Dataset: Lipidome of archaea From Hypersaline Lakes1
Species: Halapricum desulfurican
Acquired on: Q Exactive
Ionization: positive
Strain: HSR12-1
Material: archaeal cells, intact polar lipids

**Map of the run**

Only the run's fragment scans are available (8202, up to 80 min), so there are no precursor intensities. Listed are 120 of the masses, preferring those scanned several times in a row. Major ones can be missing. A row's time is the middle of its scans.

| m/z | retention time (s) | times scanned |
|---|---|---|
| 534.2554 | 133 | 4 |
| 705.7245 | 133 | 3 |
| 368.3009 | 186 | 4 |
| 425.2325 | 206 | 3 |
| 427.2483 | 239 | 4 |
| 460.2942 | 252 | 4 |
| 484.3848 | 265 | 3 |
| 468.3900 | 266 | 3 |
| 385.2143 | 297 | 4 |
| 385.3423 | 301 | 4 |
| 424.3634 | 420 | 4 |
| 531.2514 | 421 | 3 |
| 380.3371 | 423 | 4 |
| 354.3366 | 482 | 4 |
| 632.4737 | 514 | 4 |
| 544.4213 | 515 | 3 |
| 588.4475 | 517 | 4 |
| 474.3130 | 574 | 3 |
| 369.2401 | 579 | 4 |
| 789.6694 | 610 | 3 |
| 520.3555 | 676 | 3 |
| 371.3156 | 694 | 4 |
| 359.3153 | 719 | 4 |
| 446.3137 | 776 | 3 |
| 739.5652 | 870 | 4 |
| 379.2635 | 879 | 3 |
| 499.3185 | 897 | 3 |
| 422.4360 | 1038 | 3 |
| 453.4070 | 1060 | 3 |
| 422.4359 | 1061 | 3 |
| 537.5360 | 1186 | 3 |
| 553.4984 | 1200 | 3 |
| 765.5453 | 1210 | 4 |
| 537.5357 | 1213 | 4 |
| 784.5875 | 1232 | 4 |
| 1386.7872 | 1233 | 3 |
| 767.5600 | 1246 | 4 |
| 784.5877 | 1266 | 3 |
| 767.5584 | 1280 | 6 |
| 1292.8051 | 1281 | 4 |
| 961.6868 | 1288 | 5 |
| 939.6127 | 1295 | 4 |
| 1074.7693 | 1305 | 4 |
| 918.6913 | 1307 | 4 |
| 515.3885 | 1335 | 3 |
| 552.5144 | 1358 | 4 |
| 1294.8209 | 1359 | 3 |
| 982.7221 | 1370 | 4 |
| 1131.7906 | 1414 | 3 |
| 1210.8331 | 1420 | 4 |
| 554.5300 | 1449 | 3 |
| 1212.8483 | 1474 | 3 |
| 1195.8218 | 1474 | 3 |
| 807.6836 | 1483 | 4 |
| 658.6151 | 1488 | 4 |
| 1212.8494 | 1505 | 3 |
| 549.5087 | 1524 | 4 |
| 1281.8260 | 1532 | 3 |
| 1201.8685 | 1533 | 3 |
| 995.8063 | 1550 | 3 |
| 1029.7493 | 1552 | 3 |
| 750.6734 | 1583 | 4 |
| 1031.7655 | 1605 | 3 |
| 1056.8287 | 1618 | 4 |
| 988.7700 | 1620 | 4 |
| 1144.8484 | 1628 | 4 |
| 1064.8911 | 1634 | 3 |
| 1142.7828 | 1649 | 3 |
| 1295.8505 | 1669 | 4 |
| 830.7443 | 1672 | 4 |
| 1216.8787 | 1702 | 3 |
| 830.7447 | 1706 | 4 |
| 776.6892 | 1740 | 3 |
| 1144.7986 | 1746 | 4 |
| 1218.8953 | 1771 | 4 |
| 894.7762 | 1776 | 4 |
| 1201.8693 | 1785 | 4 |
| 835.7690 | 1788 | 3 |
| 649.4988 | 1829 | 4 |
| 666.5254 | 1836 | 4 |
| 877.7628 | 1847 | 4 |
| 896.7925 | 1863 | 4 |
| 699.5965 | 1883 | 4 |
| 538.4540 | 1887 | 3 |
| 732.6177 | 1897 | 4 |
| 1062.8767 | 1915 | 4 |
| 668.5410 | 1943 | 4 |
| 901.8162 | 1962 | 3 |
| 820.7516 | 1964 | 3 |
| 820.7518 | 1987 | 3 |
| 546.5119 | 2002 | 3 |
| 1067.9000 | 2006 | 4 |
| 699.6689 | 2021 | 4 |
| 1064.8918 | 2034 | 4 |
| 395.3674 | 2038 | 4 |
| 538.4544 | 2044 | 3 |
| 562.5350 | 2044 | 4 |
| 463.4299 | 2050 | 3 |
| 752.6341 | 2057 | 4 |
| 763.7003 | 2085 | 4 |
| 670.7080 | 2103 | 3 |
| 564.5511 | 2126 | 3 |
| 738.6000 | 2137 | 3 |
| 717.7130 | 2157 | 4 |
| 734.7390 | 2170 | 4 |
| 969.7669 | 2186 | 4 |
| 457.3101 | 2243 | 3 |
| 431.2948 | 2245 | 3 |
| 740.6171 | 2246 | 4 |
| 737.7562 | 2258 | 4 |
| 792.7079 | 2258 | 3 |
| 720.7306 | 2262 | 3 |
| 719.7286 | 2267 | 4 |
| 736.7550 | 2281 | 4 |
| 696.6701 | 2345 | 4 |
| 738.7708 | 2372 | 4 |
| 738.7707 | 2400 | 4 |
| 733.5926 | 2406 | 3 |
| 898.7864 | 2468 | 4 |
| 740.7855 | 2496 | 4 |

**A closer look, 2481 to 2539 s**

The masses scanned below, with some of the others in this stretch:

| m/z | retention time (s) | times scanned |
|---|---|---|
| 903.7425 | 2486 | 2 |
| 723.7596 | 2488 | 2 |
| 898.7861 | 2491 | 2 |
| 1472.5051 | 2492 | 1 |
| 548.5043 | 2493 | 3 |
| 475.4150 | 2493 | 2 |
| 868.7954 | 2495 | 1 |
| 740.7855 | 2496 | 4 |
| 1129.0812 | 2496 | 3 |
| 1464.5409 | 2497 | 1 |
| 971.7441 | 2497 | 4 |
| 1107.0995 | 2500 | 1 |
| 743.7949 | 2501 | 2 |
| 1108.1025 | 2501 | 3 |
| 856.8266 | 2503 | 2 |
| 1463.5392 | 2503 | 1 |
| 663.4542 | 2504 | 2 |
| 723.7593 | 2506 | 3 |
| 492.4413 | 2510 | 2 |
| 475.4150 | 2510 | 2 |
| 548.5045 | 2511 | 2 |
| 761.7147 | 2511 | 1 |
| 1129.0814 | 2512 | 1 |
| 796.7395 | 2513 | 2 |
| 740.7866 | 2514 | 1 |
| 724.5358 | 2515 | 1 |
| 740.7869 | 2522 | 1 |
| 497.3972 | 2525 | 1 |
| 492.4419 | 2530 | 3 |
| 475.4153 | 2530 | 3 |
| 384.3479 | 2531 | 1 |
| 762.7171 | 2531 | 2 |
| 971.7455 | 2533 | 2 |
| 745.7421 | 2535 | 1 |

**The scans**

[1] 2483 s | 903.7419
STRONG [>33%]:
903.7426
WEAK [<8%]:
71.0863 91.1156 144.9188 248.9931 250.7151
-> Composition C57H100NaO6+; not identified further. This ion alone may not settle the call.

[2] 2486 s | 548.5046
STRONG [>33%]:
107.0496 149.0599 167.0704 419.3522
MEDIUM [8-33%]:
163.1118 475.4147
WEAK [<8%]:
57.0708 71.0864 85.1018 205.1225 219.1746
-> [M+NH4]+ of C35H62O3; probably Irganox 1076, CCCCCCCCCCCCCCCCCCOC(=O)CCc1cc(C(C)(C)C)c(O)c(C(C)(C)C)c1 or a near isomer. (p = 0.73). Likely class: Fatty Acyls.
Fragment ions: 205.1225 C13H17O2+; 167.0704 C9H11O3+; 163.1118 C11H15O+; 149.0599 C9H9O2+; 107.0496 C7H7O+; 71.0864 C5H11+; 57.0708 C4H9+

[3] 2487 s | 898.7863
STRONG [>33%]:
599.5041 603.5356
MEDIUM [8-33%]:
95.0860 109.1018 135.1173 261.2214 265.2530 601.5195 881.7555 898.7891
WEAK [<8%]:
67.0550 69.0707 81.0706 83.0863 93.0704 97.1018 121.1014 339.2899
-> [M+NH4]+ of TG 54:5, C57H100O6 (rule-based lipid annotation).
Fragment ions: 898.7891 C57H104NO6+ precursor; 339.2899 C21H39O3+; 265.2530 C18H33O+; 135.1173 C10H15+; 121.1014 C9H13+; 109.1018 C8H13+; 97.1018 C7H13+; 95.0860 C7H11+; 93.0704 C7H9+; 83.0863 C6H11+; 81.0706 C6H9+; 69.0707 C5H9+; 67.0550 C5H7+

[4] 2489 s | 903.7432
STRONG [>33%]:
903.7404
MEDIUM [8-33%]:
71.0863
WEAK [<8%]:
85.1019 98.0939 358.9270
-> Appears at about the same time as scan 3, and the two masses fit one molecule, C57H100O6, as [M+NH4]+ there and [M+Na]+ here. The ion is then C57H100NaO6+.
Fragment ions: 903.7404 C57H100NaO6+ precursor; 85.1019 C6H13+; 71.0863 C5H11+

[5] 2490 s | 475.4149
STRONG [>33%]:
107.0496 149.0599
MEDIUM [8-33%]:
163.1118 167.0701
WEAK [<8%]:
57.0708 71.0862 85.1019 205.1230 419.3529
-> Composition C31H55O3+; not identified further. (p = 1.00). Likely class: Fatty Acyls. May be an in-source fragment.
Fragment ions: 419.3529 C27H47O3+; 167.0701 C9H11O3+; 163.1118 C11H15O+; 149.0599 C9H9O2+; 107.0496 C7H7O+; 85.1019 C6H13+; 71.0862 C5H11+; 57.0708 C4H9+

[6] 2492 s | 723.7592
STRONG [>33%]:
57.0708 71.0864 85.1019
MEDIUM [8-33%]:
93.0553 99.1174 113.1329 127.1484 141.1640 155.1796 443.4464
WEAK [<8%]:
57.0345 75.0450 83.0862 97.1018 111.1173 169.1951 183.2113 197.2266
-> Likely formula C48H98O3 ([M+H]+, ion C48H99O3+). (p = 0.86).
Structure candidates for C48H98O3 [M+H]+, most likely first: CC(C)CCCC(C)CCCC(C)CCCC(C)CCCC(C)CCOC(CO)COCCC(C)CCCC(C)CCCC(C)CCCC(C)C 0.10; CC(C)CCCC(C)CCCC(C)CCCC(C)CCCC(C)CCOCC(CO)OCCC(C)CCCC(C)CCCC(C)CCCC(C)C (in silico) 0.03; none of these 0.87
Fragment ions: 197.2266 C14H29+; 183.2113 C13H27+; 169.1951 C12H25+; 155.1796 C11H23+; 141.1640 C10H21+; 127.1484 C9H19+; 113.1329 C8H17+; 111.1173 C8H15+; 99.1174 C7H15+; 97.1018 C7H13+; 93.0553 C3H9O3+; 85.1019 C6H13+; 83.0862 C6H11+; 75.0450 C3H7O2+; 71.0864 C5H11+; 57.0708 C4H9+; 57.0345 C3H5O+

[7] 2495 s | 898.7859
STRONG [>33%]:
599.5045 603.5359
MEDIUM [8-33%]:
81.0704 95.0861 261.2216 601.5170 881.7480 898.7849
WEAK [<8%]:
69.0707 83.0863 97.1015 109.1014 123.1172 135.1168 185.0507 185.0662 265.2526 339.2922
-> Lipid: TG 54:5 (C57H100O6, [M+NH4]+).
Fragment ions: 898.7849 C57H104NO6+ precursor; 603.5359 C39H71O4+; 599.5045 C39H67O4+; 261.2216 C18H29O+; 135.1168 C10H15+; 123.1172 C9H15+; 109.1014 C8H13+; 97.1015 C7H13+; 95.0861 C7H11+; 83.0863 C6H11+; 81.0704 C6H9+; 69.0707 C5H9+

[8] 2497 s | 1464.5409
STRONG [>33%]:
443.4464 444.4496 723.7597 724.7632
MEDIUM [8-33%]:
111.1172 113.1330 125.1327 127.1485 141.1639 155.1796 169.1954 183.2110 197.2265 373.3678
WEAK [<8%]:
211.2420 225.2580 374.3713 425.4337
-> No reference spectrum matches. No confident formula. Small ions: 169.1954 C12H25+, 127.1485 C9H19+, 125.1327 C9H17+, 113.1330 C8H17+, 111.1172 C8H15+.

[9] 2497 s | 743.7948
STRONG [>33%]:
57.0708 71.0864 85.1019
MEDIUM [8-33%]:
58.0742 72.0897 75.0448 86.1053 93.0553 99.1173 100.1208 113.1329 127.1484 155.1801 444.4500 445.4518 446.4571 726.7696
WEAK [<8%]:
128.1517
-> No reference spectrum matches. No confident formula. Losses from the precursor: NH3 to 726.7696. Small ions: 155.1801 C11H23+, 127.1484 C9H19+, 113.1329 C8H17+, 99.1173 C7H15+, 93.0553 C3H9O3+, 85.1019 C6H13+, 75.0448 C3H7O2+.

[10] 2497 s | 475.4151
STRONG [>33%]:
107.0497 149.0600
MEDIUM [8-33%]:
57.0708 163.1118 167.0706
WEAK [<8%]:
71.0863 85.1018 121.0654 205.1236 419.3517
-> [M+H]+ of C31H54O3; probably octadecyl 3-(3-tert-butyl-4-hydroxyphenyl)propanoate, CCCCCCCCCCCCCCCCCCOC(=O)CCc1ccc(O)c(C(C)(C)C)c1 or a near isomer. (p = 0.71). Likely class: Fatty Acyls.
Fragment ions: 205.1236 C13H17O2+; 167.0706 C9H11O3+; 163.1118 C11H15O+; 149.0600 C9H9O2+; 121.0654 C8H9O+; 107.0497 C7H7O+; 85.1018 C6H13+; 71.0863 C5H11+; 57.0708 C4H9+

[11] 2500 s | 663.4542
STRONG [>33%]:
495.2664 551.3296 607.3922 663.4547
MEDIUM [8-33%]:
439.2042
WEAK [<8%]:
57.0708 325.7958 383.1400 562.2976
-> Putatively Tris(2,4-di-tert-butylphenyl)phosphate (C42H63O4P, [M+H]+): CC(C)(C)c1ccc(OP(=O)(Oc2ccc(C(C)(C)C)cc2C(C)(C)C)Oc2ccc(C(C)(C)C)cc2C(C)(C)C)c(C(C)(C)C)c1. (Organic acids and derivatives / Organic phosphoric acids and derivatives).
Fragment ions: 663.4547 C42H64O4P+ precursor; 607.3922 C38H56O4P+; 551.3296 C34H48O4P+; 439.2042 C26H32O4P+

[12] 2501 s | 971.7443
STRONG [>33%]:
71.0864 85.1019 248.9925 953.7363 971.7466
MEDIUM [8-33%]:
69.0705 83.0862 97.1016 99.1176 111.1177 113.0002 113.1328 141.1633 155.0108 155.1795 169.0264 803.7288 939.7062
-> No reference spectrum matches. No confident formula. Losses from the precursor: H2O to 953.7363. Small ions: 113.1328 C8H17+, 111.1177 C8H15+, 99.1176 C7H15+, 97.1016 C7H13+, 85.1019 C6H13+, 83.0862 C6H11+, 69.0705 C5H9+.

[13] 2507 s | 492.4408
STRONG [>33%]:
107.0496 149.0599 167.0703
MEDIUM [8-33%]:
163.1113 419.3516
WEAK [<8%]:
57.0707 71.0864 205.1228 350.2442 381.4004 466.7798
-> Likely formula C31H54O3 ([M+NH4]+, ion C31H58NO3+). (p = 0.99). Likely class: Fatty Acyls.
Structure candidates for C31H54O3 [M+NH4]+, most likely first: octadecyl 3-(3-tert-butyl-4-hydroxyphenyl)propanoate, CCCCCCCCCCCCCCCCCCOC(=O)CCc1ccc(O)c(C(C)(C)C)c1 0.62; tetradecyl 3-(3,5-ditert-butyl-4-hydroxyphenyl)propanoate, CCCCCCCCCCCCCCOC(=O)CCc1cc(C(C)(C)C)c(O)c(C(C)(C)C)c1 0.04; none of these 0.34
Fragment ions: 205.1228 C13H17O2+; 167.0703 C9H11O3+; 149.0599 C9H9O2+; 107.0496 C7H7O+; 71.0864 C5H11+; 57.0707 C4H9+

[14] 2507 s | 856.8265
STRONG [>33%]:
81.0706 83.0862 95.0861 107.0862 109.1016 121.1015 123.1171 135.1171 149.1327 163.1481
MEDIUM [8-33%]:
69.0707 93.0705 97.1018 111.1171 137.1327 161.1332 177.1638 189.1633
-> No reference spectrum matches. No confident formula. Small ions: 161.1332 C12H17+, 137.1327 C10H17+, 135.1171 C10H15+, 123.1171 C9H15+, 121.1015 C9H13+, 111.1171 C8H15+, 109.1016 C8H13+, 107.0862 C8H11+, 97.1018 C7H13+, 95.0861 C7H11+, 93.0705 C7H9+, 83.0862 C6H11+, 81.0706 C6H9+.

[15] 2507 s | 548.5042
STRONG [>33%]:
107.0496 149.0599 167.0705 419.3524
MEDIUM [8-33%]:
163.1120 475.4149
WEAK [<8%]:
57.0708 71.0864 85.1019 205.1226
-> [M+NH4]+ of C35H62O3; probably Irganox 1076, CCCCCCCCCCCCCCCCCCOC(=O)CCc1cc(C(C)(C)C)c(O)c(C(C)(C)C)c1 or a near isomer. (p = 0.73). Likely class: Fatty Acyls.
Fragment ions: 205.1226 C13H17O2+; 167.0705 C9H11O3+; 163.1120 C11H15O+; 149.0599 C9H9O2+; 107.0496 C7H7O+; 85.1019 C6H13+; 71.0864 C5H11+; 57.0708 C4H9+

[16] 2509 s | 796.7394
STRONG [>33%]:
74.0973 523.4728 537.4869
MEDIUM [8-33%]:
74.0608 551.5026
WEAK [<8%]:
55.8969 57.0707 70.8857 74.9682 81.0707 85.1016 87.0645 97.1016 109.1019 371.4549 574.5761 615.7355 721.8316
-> Composition C49H98NO6+; not identified further.

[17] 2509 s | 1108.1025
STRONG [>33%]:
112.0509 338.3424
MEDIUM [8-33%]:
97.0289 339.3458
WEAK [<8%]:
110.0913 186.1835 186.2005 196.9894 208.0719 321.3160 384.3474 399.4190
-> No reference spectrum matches. No confident formula. Small ions: 112.0509 C4H6N3O+, 97.0289 C5H5O2+.

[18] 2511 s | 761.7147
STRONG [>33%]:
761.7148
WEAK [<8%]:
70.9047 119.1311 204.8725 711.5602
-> Best ion formula, uncertain: C48H98KO3+. This ion alone may not settle the call.

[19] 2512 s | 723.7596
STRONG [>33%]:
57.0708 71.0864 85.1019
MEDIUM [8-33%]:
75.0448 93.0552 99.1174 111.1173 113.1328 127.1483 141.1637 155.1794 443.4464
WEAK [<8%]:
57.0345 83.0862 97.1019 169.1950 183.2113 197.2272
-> Likely formula C48H98O3 ([M+H]+, ion C48H99O3+). (p = 0.86).
Structure candidates for C48H98O3 [M+H]+, most likely first: CC(C)CCCC(C)CCCC(C)CCCC(C)CCCC(C)CCOC(CO)COCCC(C)CCCC(C)CCCC(C)CCCC(C)C 0.10; CC(C)CCCC(C)CCCC(C)CCCC(C)CCCC(C)CCOCC(CO)OCCC(C)CCCC(C)CCCC(C)CCCC(C)C (in silico) 0.03; none of these 0.87
Fragment ions: 197.2272 C14H29+; 183.2113 C13H27+; 169.1950 C12H25+; 155.1794 C11H23+; 141.1637 C10H21+; 127.1483 C9H19+; 113.1328 C8H17+; 111.1173 C8H15+; 99.1174 C7H15+; 97.1019 C7H13+; 93.0552 C3H9O3+; 85.1019 C6H13+; 83.0862 C6H11+; 75.0448 C3H7O2+; 71.0864 C5H11+; 57.0708 C4H9+; 57.0345 C3H5O+

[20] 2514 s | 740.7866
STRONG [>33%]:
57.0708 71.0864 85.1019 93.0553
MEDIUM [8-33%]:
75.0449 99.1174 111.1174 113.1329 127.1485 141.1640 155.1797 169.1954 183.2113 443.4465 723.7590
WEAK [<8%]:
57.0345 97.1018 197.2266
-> Likely formula C48H98O3 ([M+NH4]+, ion C48H102NO3+). (p = 0.81).
Fragment ions: 197.2266 C14H29+; 183.2113 C13H27+; 169.1954 C12H25+; 155.1797 C11H23+; 141.1640 C10H21+; 127.1485 C9H19+; 113.1329 C8H17+; 111.1174 C8H15+; 99.1174 C7H15+; 97.1018 C7H13+; 93.0553 C3H9O3+; 85.1019 C6H13+; 75.0449 C3H7O2+; 71.0864 C5H11+; 57.0708 C4H9+; 57.0345 C3H5O+

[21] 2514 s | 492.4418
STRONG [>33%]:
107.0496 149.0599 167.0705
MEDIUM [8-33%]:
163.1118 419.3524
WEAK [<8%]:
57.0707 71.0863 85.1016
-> Likely formula C31H54O3 ([M+NH4]+, ion C31H58NO3+). (p = 0.99). Likely class: Fatty Acyls.
Structure candidates for C31H54O3 [M+NH4]+, most likely first: octadecyl 3-(3-tert-butyl-4-hydroxyphenyl)propanoate, CCCCCCCCCCCCCCCCCCOC(=O)CCc1ccc(O)c(C(C)(C)C)c1 0.62; tetradecyl 3-(3,5-ditert-butyl-4-hydroxyphenyl)propanoate, CCCCCCCCCCCCCCOC(=O)CCc1cc(C(C)(C)C)c(O)c(C(C)(C)C)c1 0.04; none of these 0.34
Fragment ions: 167.0705 C9H11O3+; 163.1118 C11H15O+; 149.0599 C9H9O2+; 107.0496 C7H7O+; 57.0707 C4H9+

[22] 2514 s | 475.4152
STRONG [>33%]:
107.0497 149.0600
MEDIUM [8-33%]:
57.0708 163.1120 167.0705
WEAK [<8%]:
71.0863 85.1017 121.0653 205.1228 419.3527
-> Composition C31H55O3+; not identified further. (p = 1.00). Likely class: Fatty Acyls.
Fragment ions: 419.3527 C27H47O3+; 205.1228 C13H17O2+; 167.0705 C9H11O3+; 163.1120 C11H15O+; 149.0600 C9H9O2+; 107.0497 C7H7O+; 85.1017 C6H13+; 71.0863 C5H11+; 57.0708 C4H9+

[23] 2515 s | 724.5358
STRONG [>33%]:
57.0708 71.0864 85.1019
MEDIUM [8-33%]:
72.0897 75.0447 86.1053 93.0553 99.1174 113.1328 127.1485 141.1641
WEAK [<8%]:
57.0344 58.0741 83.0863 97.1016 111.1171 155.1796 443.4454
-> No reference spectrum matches. No confident formula. Small ions: 141.1641 C10H21+, 127.1485 C9H19+, 113.1328 C8H17+, 111.1171 C8H15+, 99.1174 C7H15+, 97.1016 C7H13+, 93.0553 C3H9O3+, 85.1019 C6H13+, 83.0863 C6H11+, 75.0447 C3H7O2+.

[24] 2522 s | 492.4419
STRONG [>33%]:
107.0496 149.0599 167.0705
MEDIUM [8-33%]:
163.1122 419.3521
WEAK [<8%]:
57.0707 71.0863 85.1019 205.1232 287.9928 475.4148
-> Likely formula C31H54O3 ([M+NH4]+, ion C31H58NO3+). (p = 0.99). Likely class: Fatty Acyls.
Structure candidates for C31H54O3 [M+NH4]+, most likely first: octadecyl 3-(3-tert-butyl-4-hydroxyphenyl)propanoate, CCCCCCCCCCCCCCCCCCOC(=O)CCc1ccc(O)c(C(C)(C)C)c1 0.62; tetradecyl 3-(3,5-ditert-butyl-4-hydroxyphenyl)propanoate, CCCCCCCCCCCCCCOC(=O)CCc1cc(C(C)(C)C)c(O)c(C(C)(C)C)c1 0.04; none of these 0.34
Fragment ions: 205.1232 C13H17O2+; 167.0705 C9H11O3+; 163.1122 C11H15O+; 149.0599 C9H9O2+; 107.0496 C7H7O+; 85.1019 C6H13+; 71.0863 C5H11+; 57.0707 C4H9+

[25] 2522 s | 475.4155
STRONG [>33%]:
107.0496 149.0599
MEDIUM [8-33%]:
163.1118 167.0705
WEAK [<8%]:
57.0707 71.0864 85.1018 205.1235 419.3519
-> [M+H]+ of C31H54O3; probably octadecyl 3-(3-tert-butyl-4-hydroxyphenyl)propanoate, CCCCCCCCCCCCCCCCCCOC(=O)CCc1ccc(O)c(C(C)(C)C)c1 or a near isomer. (p = 0.71). Likely class: Fatty Acyls.
Fragment ions: 167.0705 C9H11O3+; 163.1118 C11H15O+; 149.0599 C9H9O2+; 107.0496 C7H7O+; 71.0864 C5H11+; 57.0707 C4H9+

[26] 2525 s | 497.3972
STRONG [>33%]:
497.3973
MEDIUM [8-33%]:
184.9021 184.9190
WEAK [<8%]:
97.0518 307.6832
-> Composition C31H54NaO3+; not identified further. This ion alone may not settle the call.

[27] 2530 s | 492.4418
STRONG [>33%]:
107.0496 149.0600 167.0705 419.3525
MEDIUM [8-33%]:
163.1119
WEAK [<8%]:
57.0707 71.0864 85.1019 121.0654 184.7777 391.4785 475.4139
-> Likely formula C31H54O3 ([M+NH4]+, ion C31H58NO3+). (p = 0.99). Likely class: Fatty Acyls.
Structure candidates for C31H54O3 [M+NH4]+, most likely first: octadecyl 3-(3-tert-butyl-4-hydroxyphenyl)propanoate, CCCCCCCCCCCCCCCCCCOC(=O)CCc1ccc(O)c(C(C)(C)C)c1 0.62; tetradecyl 3-(3,5-ditert-butyl-4-hydroxyphenyl)propanoate, CCCCCCCCCCCCCCOC(=O)CCc1cc(C(C)(C)C)c(O)c(C(C)(C)C)c1 0.04; none of these 0.34
Fragment ions: 167.0705 C9H11O3+; 163.1119 C11H15O+; 149.0600 C9H9O2+; 107.0496 C7H7O+; 85.1019 C6H13+; 71.0864 C5H11+; 57.0707 C4H9+

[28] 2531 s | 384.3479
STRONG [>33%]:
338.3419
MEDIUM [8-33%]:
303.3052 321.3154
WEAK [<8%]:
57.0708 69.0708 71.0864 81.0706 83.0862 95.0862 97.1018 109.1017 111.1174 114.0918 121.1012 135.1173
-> Composition C23H46NO3+; not identified further.

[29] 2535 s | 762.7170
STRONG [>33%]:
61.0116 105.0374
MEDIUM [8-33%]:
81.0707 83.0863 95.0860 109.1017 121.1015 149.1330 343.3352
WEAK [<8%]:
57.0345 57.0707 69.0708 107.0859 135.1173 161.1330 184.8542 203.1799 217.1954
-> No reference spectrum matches. No confident formula. Small ions: 149.1330 C11H17+, 135.1173 C10H15+, 121.1015 C9H13+, 109.1017 C8H13+, 107.0859 C8H11+, 95.0860 C7H11+, 83.0863 C6H11+, 81.0707 C6H9+.

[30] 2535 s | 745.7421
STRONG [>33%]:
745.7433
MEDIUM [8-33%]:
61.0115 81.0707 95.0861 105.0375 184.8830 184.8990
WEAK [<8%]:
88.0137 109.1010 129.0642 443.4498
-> Best ion formula, uncertain: C48H98NaO3+. This ion alone may not settle the call.

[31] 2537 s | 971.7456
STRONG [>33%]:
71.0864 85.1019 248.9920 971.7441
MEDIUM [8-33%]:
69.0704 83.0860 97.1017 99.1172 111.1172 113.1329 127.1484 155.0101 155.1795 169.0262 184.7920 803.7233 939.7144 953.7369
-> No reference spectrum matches. No confident formula. Losses from the precursor: H2O to 953.7369. Small ions: 127.1484 C9H19+, 113.1329 C8H17+, 111.1172 C8H15+, 99.1172 C7H15+, 97.1017 C7H13+, 85.1019 C6H13+, 83.0860 C6H11+, 69.0704 C5H9+.

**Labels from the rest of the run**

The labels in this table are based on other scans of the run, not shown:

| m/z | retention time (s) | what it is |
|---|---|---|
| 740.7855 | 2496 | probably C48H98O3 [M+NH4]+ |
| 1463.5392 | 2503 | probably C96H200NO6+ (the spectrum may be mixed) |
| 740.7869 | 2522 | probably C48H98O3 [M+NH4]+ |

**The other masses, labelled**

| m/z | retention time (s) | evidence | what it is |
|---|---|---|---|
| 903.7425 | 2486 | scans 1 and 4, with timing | probably [M+Na]+ of the molecule that gives 898.7861 (TG 54:5) |
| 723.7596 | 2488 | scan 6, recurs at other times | probably C48H98O3 [M+H]+ (perhaps background, or a peak's tail) |
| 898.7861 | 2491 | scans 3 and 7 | TG 54:5, C57H100O6 [M+NH4]+ |
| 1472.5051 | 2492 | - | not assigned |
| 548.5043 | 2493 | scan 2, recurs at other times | likely Irganox 1076 or an isomer, C35H62O3 [M+NH4]+, usually a lab contaminant (perhaps background, or a peak's tail) |
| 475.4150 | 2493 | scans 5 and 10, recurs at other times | likely octadecyl 3-(3-tert-butyl-4-hydroxyphenyl)propanoate or an isomer, C31H54O3 [M+H]+, usually a lab contaminant (perhaps background, or a peak's tail) |
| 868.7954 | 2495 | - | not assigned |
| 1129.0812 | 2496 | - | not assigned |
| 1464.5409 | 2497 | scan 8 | not assigned |
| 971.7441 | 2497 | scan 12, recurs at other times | not assigned (perhaps background, or a peak's tail) |
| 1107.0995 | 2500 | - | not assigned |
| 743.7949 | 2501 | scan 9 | not assigned |
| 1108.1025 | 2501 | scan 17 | not assigned |
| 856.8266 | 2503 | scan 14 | not assigned |
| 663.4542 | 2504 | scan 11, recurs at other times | putatively Tris(2,4-di-tert-butylphenyl)phosphate, C42H63O4P [M+H]+, usually a lab contaminant (perhaps background, or a peak's tail) |
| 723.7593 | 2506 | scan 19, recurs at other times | probably C48H98O3 [M+H]+ (perhaps background, or a peak's tail) |
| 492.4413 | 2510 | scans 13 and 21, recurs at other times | probably C31H54O3 [M+NH4]+ (perhaps background, or a peak's tail) |
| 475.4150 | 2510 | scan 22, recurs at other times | C31H55O3+ (perhaps background, or a peak's tail) |
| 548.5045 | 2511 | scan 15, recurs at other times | likely Irganox 1076 or an isomer, C35H62O3 [M+NH4]+, usually a lab contaminant (perhaps background, or a peak's tail) |
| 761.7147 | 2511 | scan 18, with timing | probably [M+K]+ of the molecule that gives 740.7866 (C48H98O3) |
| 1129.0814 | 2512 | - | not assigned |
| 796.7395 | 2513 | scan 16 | probably C49H98NO6+ |
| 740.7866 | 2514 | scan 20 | probably C48H98O3 [M+NH4]+ |
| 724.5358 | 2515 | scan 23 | not assigned |
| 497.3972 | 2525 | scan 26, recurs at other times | probably C31H54NaO3+ (perhaps background, or a peak's tail) |
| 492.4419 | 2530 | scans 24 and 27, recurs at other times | probably C31H54O3 [M+NH4]+ (perhaps background, or a peak's tail) |
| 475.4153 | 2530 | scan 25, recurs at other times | likely octadecyl 3-(3-tert-butyl-4-hydroxyphenyl)propanoate or an isomer, C31H54O3 [M+H]+, usually a lab contaminant (perhaps background, or a peak's tail) |
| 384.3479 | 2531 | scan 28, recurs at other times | probably C23H46NO3+ (perhaps background, or a peak's tail) |
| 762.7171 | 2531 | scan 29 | not assigned |
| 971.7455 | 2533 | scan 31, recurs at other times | not assigned (perhaps background, or a peak's tail) |
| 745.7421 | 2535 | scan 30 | tentatively C48H98NaO3+ |

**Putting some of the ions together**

- At 2491 s, 2 masses probably come from one molecule, TG 54:5 (C57H100O6): 898.7861 [M+NH4]+ and 903.7425 [M+Na]+.
- At 2514 s, 2 masses probably come from one molecule, C48H98O3: 740.7866 [M+NH4]+ and 761.7147 [M+K]+.